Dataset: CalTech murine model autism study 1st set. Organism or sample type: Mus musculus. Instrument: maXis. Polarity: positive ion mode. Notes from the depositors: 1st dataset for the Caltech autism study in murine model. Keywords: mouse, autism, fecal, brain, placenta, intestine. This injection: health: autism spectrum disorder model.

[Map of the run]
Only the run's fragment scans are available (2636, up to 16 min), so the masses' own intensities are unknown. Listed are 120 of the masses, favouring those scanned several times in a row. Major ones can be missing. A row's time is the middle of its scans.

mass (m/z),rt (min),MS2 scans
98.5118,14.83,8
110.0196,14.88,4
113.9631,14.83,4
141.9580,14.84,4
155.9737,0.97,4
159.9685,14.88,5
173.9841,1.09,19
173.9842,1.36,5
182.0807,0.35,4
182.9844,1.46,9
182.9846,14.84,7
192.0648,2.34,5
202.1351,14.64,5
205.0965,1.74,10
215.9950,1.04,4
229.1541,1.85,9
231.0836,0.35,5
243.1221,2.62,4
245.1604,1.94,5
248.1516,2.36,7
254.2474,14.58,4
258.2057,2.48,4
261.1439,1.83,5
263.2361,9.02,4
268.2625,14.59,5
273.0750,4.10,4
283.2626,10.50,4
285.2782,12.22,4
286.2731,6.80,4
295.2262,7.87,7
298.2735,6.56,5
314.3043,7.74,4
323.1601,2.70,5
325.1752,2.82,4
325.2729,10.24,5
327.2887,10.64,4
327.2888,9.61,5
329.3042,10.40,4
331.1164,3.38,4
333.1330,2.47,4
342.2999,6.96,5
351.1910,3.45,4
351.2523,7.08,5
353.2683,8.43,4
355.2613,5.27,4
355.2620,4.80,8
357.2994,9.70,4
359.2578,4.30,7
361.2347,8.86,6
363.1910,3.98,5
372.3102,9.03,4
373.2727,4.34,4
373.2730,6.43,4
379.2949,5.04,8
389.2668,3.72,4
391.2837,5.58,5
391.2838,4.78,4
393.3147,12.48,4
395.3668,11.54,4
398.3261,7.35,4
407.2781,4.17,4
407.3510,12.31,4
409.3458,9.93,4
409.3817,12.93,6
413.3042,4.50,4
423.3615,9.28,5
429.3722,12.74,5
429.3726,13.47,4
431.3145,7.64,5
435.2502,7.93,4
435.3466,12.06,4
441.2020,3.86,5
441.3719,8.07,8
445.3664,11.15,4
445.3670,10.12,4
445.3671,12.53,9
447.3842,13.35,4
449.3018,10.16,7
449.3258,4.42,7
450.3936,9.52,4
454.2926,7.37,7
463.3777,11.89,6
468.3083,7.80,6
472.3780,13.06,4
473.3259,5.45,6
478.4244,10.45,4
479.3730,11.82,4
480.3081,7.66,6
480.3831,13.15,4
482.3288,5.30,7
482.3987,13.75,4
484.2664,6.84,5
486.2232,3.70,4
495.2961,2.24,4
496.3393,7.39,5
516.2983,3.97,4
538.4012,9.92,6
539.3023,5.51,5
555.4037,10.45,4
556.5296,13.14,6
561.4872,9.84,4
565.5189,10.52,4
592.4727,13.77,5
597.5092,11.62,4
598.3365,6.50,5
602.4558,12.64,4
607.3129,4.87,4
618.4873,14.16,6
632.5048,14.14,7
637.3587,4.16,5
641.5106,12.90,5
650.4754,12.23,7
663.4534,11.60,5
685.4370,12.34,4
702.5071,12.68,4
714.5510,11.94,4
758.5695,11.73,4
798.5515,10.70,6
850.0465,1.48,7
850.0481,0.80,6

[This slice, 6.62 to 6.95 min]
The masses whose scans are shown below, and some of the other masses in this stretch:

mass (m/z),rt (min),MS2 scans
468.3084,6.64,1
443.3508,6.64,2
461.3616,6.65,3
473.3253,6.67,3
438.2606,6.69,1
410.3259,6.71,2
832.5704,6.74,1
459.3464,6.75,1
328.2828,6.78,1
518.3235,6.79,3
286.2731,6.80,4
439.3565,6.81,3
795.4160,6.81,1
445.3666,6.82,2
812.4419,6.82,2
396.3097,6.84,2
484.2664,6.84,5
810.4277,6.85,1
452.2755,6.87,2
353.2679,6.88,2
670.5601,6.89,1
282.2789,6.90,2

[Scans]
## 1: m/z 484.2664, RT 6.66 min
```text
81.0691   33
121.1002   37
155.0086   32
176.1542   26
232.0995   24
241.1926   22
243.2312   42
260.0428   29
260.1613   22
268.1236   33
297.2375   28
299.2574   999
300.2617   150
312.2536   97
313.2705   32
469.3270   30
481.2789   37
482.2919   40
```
Best ion formula, uncertain: C21H43NO9P+. (p = 0.81). Class: Glycerophospholipids.
Peak formulas, by exact mass: 312.2536 C18H34NO3+; 299.2574 C18H35O3+; 243.2312 C15H31O2+

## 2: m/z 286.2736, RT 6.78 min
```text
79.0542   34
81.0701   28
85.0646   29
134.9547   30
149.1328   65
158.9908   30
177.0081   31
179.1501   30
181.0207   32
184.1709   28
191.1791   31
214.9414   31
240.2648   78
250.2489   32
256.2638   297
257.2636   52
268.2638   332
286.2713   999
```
Mass differences fit H2O to 268.2638, CH2O to 256.2638. Formula candidates: C17H36NO2+, score 0.91. If right, neutral C17H35NO2, [M+H]+. If C17H36NO2+: fragment formulas: 268.2638 C17H34NO+, 256.2638 C16H34NO+, 191.1791 C14H23+, 149.1328 C11H17+, 85.0646 C5H9O+, 81.0701 C6H9+, 79.0542 C6H7+. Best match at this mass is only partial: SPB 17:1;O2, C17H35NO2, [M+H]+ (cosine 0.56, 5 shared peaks).

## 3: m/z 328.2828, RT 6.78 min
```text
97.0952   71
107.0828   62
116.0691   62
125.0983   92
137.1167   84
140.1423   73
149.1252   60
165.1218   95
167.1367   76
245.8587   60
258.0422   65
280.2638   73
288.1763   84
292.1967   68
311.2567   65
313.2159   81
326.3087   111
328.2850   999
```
Best ion formula, uncertain: C19H38NO3+.

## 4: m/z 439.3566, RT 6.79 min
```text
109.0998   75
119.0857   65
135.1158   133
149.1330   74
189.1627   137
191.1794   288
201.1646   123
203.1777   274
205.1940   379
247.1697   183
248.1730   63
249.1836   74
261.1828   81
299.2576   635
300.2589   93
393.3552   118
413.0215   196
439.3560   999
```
Composition C30H47O2+; not identified further. This scan alone may not settle the call.

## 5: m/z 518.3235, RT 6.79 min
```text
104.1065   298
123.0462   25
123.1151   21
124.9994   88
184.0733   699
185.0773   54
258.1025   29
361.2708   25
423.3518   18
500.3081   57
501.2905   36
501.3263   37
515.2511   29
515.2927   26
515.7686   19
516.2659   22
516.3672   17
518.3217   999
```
Lipid: LPC 18:3 (C26H48NO7P, [M+H]+).
Peak formulas, by exact mass: 518.3217 C26H49NO7P+ precursor; 184.0733 C5H15NO4P+; 124.9994 C2H6O4P+; 104.1065 C5H14NO+

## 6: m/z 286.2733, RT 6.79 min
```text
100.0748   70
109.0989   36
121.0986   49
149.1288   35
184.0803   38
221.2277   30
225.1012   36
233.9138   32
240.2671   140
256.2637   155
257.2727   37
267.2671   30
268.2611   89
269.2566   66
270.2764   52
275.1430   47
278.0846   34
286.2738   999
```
Composition C17H36NO2+; not identified further.

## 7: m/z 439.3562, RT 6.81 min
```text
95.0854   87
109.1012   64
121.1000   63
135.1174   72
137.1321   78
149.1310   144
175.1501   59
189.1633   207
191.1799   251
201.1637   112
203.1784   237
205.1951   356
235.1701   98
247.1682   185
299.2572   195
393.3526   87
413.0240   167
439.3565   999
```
Composition C30H47O2+; not identified further. This scan alone may not settle the call. (p = 0.98).
Peak formulas, by exact mass: 439.3565 C30H47O2+ precursor; 247.1682 C16H23O2+; 205.1951 C15H25+; 203.1784 C15H23+; 201.1637 C15H21+; 189.1633 C14H21+; 137.1321 C10H17+; 121.1000 C9H13+; 109.1012 C8H13+; 95.0854 C7H11+
Possible structures (probability): Oleanolic acid, CC1(C)CCC2(C(=O)O)CCC3(C)C(=CCC4C5(C)CCC(O)C(C)(C)C5CCC43C)C2C1 as [M+H-H2O]+ 0.09; CC1(C)CCC2(C(=O)O)CCC3(C)C(=CCC4C5(C)CC=CC(C)(C)C5CCC43C)C2C1 as [M+H]+ 0.06; Ursolic acid, CC1CCC2(C(=O)O)CCC3(C)C(=CCC4C5(C)CCC(O)C(C)(C)C5CCC43C)C2C1C as [M+H-H2O]+ 0.05; Ursolic acid (Malol), CC1CC(C(=O)O)C2CCC3(C)C(=CCC4C5(C)CCC(O)C(C)(C)C5CCC43C)C2C1C as [M+H-H2O]+ 0.04; Dulcioic acid, CC1C(C(=O)O)CCC2(C)CCC3(C)C(=CCC4C5(C)CCC(O)C(C)(C)C5CCC43C)C12 as [M+H-H2O]+ 0.03; not listed 0.73

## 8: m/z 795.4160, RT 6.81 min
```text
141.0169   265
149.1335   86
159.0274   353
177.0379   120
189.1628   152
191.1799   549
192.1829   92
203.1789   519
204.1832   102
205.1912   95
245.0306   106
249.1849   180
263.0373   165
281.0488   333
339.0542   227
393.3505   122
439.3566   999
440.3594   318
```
C41H63O15+; most likely C41H62O15 as [M+H]+. No structure assigned. This scan alone may not settle the call. (p = 0.81).
Peak formulas, by exact mass: 439.3566 C30H47O2+; 393.3505 C29H45+; 339.0542 C11H15O12+; 281.0488 C9H13O10+; 249.1849 C16H25O2+; 203.1789 C15H23+; 189.1628 C14H21+; 177.0379 C6H9O6+; 159.0274 C6H7O5+; 141.0169 C6H5O4+
Possible structures for C41H62O15 [M+H]+ (probability): Betavulgaroside IV, CC1(C)CCC2(C(=O)O)CCC3(C)C(=CCC4C5(C)CCC(OC6OC(C(=O)O)C(O)C(OC(OCC(=O)O)C(O)C(=O)O)C6O)C(C)(C)C5CCC43C)C2C1 0.31; not listed 0.69

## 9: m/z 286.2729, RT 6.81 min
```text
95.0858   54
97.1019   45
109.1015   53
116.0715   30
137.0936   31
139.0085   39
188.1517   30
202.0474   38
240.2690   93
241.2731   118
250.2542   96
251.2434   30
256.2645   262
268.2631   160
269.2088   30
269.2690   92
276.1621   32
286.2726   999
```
C17H36NO2+; most likely C17H35NO2 as [M+H]+. No structure assigned.

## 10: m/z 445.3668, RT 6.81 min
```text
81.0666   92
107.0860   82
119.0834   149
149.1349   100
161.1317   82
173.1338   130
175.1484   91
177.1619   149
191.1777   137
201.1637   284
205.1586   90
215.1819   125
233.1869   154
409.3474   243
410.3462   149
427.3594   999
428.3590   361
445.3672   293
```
Best ion formula, uncertain: C29H49O3+. This scan alone may not settle the call.

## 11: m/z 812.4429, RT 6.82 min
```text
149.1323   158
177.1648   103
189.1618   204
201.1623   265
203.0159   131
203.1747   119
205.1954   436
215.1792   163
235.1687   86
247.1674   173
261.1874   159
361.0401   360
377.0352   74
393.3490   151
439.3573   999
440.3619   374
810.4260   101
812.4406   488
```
Elutes with scan 8, and the two masses fit one molecule, C41H62O15, as [M+H]+ there and [M+NH4]+ here. That would make the ion C41H66NO15+.
Peak formulas, by exact mass: 812.4406 C41H66NO15+ precursor; 439.3573 C30H47O2+; 393.3490 C29H45+; 377.0352 C13H13O13+; 361.0401 C13H13O12+; 247.1674 C16H23O2+; 235.1687 C15H23O2+; 215.1792 C16H23+; 205.1954 C15H25+; 201.1623 C15H21+; 149.1323 C11H17+
Possible structures for C41H62O15 [M+NH4]+ (probability): Betavulgaroside IV, CC1(C)CCC2(C(=O)O)CCC3(C)C(=CCC4C5(C)CCC(OC6OC(C(=O)O)C(O)C(OC(OCC(=O)O)C(O)C(=O)O)C6O)C(C)(C)C5CCC43C)C2C1 0.48; CC1C(OC2OC(C(=O)O)C(O)C(O)C2OC2OC(C(=O)O)C(O)C(O)C2O)CCC2(C)C1CCC1(C)C2CC=C2C3CC(C)(C(=O)O)CCC3(C)CCC21C 0.09; not listed 0.43

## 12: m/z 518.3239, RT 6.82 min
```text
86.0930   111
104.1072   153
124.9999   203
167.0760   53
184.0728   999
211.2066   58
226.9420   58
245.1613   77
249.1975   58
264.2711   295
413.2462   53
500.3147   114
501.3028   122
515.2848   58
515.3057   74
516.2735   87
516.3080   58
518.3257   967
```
LPC 18:3, C26H48NO7P, [M+H]+; lysophosphatidylcholine by its class-specific fragments.
Peak formulas, by exact mass: 518.3257 C26H49NO7P+ precursor; 184.0728 C5H15NO4P+; 124.9999 C2H6O4P+; 104.1072 C5H14NO+

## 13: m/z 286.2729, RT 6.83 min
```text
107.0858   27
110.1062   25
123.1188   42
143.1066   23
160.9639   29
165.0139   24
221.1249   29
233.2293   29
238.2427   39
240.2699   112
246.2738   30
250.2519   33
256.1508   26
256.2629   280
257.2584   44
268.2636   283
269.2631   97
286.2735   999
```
C17H36NO2+; most likely C17H35NO2 as [M+H]+. No structure assigned. (p = 0.73).
Peak formulas, by exact mass: 286.2735 C17H36NO2+ precursor; 268.2636 C17H34NO+; 256.2629 C16H34NO+; 250.2519 C17H32N+; 143.1066 C8H15O2+; 107.0858 C8H11+

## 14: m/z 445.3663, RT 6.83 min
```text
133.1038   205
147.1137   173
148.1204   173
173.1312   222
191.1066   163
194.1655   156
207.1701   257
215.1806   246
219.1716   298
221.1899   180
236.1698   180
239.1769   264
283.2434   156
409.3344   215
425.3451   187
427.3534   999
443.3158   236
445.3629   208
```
Best ion formula, uncertain: C29H49O3+. Some main peaks are unassigned, so the spectrum may be mixed.

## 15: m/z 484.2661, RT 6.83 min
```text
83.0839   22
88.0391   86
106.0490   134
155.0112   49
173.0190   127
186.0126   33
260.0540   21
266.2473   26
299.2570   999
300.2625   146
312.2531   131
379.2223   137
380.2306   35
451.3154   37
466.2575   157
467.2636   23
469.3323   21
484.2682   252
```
A weak lead: LPS 15:0, C21H42NO9P, [M+H]+. (p = 0.54).
Peak formulas, by exact mass: 484.2682 C21H43NO9P+ precursor; 379.2223 C18H36O6P+; 312.2531 C18H34NO3+; 299.2570 C18H35O3+; 106.0490 C3H8NO3+; 88.0391 C3H6NO2+

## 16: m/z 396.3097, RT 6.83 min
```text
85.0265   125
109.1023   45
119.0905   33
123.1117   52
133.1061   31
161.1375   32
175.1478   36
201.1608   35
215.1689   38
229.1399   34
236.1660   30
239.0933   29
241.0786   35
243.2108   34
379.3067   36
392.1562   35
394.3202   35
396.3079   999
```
Best ion formula, uncertain: C23H42NO4+.

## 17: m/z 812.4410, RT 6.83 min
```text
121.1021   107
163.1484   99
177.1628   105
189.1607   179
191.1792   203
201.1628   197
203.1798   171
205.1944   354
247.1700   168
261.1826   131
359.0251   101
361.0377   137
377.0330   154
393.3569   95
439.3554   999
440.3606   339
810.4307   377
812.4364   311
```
Appears at about the same time as scan 8, and together they fit one molecule, C41H62O15, as [M+H]+ there and [M+NH4]+ here. So this ion is probably C41H66NO15+.
Peak formulas, by exact mass: 439.3554 C30H47O2+; 377.0330 C13H13O13+; 361.0377 C13H13O12+; 359.0251 C13H11O12+; 205.1944 C15H25+; 201.1628 C15H21+; 191.1792 C14H23+; 177.1628 C13H21+; 163.1484 C12H19+
Possible structures for C41H62O15 [M+NH4]+ (probability): Betavulgaroside IV, CC1(C)CCC2(C(=O)O)CCC3(C)C(=CCC4C5(C)CCC(OC6OC(C(=O)O)C(O)C(OC(OCC(=O)O)C(O)C(=O)O)C6O)C(C)(C)C5CCC43C)C2C1 0.48; CC1C(OC2OC(C(=O)O)C(O)C(O)C2OC2OC(C(=O)O)C(O)C(O)C2O)CCC2(C)C1CCC1(C)C2CC=C2C3CC(C)(C(=O)O)CCC3(C)CCC21C 0.09; not listed 0.43

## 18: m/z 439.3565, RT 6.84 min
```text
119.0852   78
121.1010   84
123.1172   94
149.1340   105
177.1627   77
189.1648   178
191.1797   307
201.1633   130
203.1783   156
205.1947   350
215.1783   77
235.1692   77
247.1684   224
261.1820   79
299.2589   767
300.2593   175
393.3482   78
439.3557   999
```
Composition C30H47O2+; not identified further. (p = 1.00).
Peak formulas, by exact mass: 439.3557 C30H47O2+ precursor; 247.1684 C16H23O2+; 235.1692 C15H23O2+; 215.1783 C16H23+; 205.1947 C15H25+; 203.1783 C15H23+; 201.1633 C15H21+; 191.1797 C14H23+; 177.1627 C13H21+; 123.1172 C9H15+; 121.1010 C9H13+; 119.0852 C9H11+
Possible structures (probability): Oleanolic acid, CC1(C)CCC2(C(=O)O)CCC3(C)C(=CCC4C5(C)CCC(O)C(C)(C)C5CCC43C)C2C1 as [M+H-H2O]+ 0.10; CC1(C)CCC2(C(=O)O)CCC3(C)C(=CCC4C5(C)CC=CC(C)(C)C5CCC43C)C2C1 as [M+H]+ 0.07; Ursolic acid, CC1CCC2(C(=O)O)CCC3(C)C(=CCC4C5(C)CCC(O)C(C)(C)C5CCC43C)C2C1C as [M+H-H2O]+ 0.06; Ursolic acid (Malol), CC1CC(C(=O)O)C2CCC3(C)C(=CCC4C5(C)CCC(O)C(C)(C)C5CCC43C)C2C1C as [M+H-H2O]+ 0.04; Dulcioic acid, CC1C(C(=O)O)CCC2(C)CCC3(C)C(=CCC4C5(C)CCC(O)C(C)(C)C5CCC43C)C12 as [M+H-H2O]+ 0.03; not listed 0.70

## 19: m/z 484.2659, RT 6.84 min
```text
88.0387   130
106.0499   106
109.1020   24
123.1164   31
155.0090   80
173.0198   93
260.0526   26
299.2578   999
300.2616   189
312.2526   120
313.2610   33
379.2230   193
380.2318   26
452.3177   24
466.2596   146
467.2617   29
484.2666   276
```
A weak lead: LPS 15:0, C21H42NO9P, [M+H]+. (p = 0.54).
Peak formulas, by exact mass: 484.2666 C21H43NO9P+ precursor; 379.2230 C18H36O6P+; 312.2526 C18H34NO3+; 299.2578 C18H35O3+; 173.0198 C3H10O6P+; 155.0090 C3H8O5P+; 106.0499 C3H8NO3+; 88.0387 C3H6NO2+

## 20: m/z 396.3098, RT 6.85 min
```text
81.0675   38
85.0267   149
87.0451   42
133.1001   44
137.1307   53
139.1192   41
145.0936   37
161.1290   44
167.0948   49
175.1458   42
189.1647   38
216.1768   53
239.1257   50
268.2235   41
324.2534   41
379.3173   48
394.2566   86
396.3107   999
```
Best ion formula, uncertain: C23H42NO4+.

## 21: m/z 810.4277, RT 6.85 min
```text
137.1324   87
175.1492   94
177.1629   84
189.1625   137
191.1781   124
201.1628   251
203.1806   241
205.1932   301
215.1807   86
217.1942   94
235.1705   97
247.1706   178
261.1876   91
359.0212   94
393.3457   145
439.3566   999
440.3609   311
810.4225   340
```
Best ion formula, uncertain: C41H64NO15+. (p = 0.62).
Peak formulas, by exact mass: 810.4225 C41H64NO15+ precursor; 439.3566 C30H47O2+; 217.1942 C16H25+; 201.1628 C15H21+; 191.1781 C14H23+; 189.1625 C14H21+; 177.1629 C13H21+; 137.1324 C10H17+
Possible structures for C41H60O15 [M+NH4]+ (probability): Betavulgaroside II, CC1(C)CCC2(C(=O)O)CCC3(C)C(=CCC4C5(C)CCC(OC6OC(C(=O)O)C7OC(O)(C(=O)O)C(OCC(=O)O)OC7C6O)C(C)(C)C5CCC43C)C2C1 0.19; CC1(C)CCC2(C(=O)OC3OC(C(=O)O)C(O)C(O)C3O)CCC3(C)C(=CCC4C5(C)CCC(OC6OC(C(=O)O)C(=O)OC6O)C(C)(C)C5CCC43C)C2C1 (in silico) 0.03; not listed 0.78

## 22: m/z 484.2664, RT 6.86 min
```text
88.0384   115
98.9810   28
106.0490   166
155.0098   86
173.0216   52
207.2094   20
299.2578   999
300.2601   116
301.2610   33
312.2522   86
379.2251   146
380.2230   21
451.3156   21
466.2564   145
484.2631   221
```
A weak lead: LPS 15:0, C21H42NO9P, [M+H]+. (p = 0.54).
Peak formulas, by exact mass: 484.2631 C21H43NO9P+ precursor; 466.2564 C21H41NO8P+; 379.2251 C18H36O6P+; 312.2522 C18H34NO3+; 299.2578 C18H35O3+; 155.0098 C3H8O5P+; 106.0490 C3H8NO3+; 88.0384 C3H6NO2+

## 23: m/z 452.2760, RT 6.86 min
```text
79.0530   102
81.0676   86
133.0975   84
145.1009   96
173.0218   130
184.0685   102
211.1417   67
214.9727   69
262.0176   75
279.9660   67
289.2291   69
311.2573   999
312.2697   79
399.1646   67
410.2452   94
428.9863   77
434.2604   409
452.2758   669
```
Best ion formula, uncertain: C21H43NO7P+. (p = 0.85). Class: Glycerophospholipids.
Peak formulas, by exact mass: 452.2758 C21H43NO7P+ precursor; 311.2573 C19H35O3+; 145.1009 C11H13+; 79.0530 C6H7+

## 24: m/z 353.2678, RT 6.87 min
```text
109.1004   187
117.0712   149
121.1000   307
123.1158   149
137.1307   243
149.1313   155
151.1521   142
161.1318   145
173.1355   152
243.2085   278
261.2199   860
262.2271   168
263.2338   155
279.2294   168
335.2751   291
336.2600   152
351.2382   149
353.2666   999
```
A weak lead: MG 18:3, C21H36O4, [M+H]+.

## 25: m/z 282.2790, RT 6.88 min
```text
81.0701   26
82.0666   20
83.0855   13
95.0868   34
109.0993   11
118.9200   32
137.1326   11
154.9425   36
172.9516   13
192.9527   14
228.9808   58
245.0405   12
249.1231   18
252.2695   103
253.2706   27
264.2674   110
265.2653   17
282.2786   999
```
Composition C18H36NO+; not identified further.

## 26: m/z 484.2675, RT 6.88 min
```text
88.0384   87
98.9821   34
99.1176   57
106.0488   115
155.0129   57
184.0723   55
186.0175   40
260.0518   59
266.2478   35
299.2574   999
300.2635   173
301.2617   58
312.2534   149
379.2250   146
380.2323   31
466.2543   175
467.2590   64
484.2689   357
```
A weak lead: LPS 15:0, C21H42NO9P, [M+H]+. (p = 0.53).
Peak formulas, by exact mass: 484.2689 C21H43NO9P+ precursor; 466.2543 C21H41NO8P+; 379.2250 C18H36O6P+; 312.2534 C18H34NO3+; 299.2574 C18H35O3+; 260.0518 C6H15NO8P+; 184.0723 C5H15NO4P+; 106.0488 C3H8NO3+; 88.0384 C3H6NO2+

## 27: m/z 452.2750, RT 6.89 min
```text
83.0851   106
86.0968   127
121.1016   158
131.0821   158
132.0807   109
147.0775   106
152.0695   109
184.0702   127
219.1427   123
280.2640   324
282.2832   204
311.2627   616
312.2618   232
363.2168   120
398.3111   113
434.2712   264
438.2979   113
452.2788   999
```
Fragments with one fitting formula: 132.0807 C9H10N+, 86.0968 C5H12N+, 83.0851 C6H11+. Often a marker: 86.0968 (leucine or isoleucine immonium); isomers are possible.

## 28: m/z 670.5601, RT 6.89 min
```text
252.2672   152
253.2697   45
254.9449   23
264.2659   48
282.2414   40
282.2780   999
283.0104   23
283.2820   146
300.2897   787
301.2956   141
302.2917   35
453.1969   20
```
Best ion formula, uncertain: C39H76NO7+. (p = 0.87).
Peak formulas, by exact mass: 300.2897 C18H38NO2+; 282.2780 C18H36NO+; 282.2414 C17H32NO2+; 252.2672 C17H34N+

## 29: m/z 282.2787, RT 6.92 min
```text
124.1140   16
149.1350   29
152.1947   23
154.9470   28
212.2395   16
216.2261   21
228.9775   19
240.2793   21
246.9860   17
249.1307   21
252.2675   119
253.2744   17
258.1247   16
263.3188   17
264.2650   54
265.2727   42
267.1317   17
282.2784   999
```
Composition C18H36NO+; not identified further.

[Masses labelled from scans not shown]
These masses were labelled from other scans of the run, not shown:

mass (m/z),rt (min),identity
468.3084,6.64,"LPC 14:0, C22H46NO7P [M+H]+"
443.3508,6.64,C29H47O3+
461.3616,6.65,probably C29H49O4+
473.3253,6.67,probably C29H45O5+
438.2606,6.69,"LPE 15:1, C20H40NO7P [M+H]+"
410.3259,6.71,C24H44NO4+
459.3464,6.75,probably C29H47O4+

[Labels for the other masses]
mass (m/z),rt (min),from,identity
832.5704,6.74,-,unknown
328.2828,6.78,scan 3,tentatively C19H38NO3+
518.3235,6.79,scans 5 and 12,"LPC 18:3, C26H48NO7P [M+H]+"
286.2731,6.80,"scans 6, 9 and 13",probably C17H35NO2 [M+H]+
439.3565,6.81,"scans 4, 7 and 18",probably C30H47O2+
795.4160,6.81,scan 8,probably C41H62O15 [M+H]+
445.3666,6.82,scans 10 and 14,tentatively C29H49O3+
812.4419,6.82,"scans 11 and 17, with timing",probably [M+NH4]+ of the molecule that gives 795.4160 (C41H62O15)
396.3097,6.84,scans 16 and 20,tentatively C23H42NO4+
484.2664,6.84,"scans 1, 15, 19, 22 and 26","tentatively LPS 15:0, C21H42NO9P [M+H]+"
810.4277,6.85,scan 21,tentatively C41H64NO15+
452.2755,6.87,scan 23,tentatively C21H43NO7P+
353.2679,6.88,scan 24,"tentatively MG 18:3, C21H36O4 [M+H]+"
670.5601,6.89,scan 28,tentatively C39H76NO7+
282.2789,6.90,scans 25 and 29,probably C18H36NO+

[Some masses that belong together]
- At 6.81 min, 2 masses probably come from one molecule, C41H62O15: 795.4160 [M+H]+ and 812.4419 [M+NH4]+.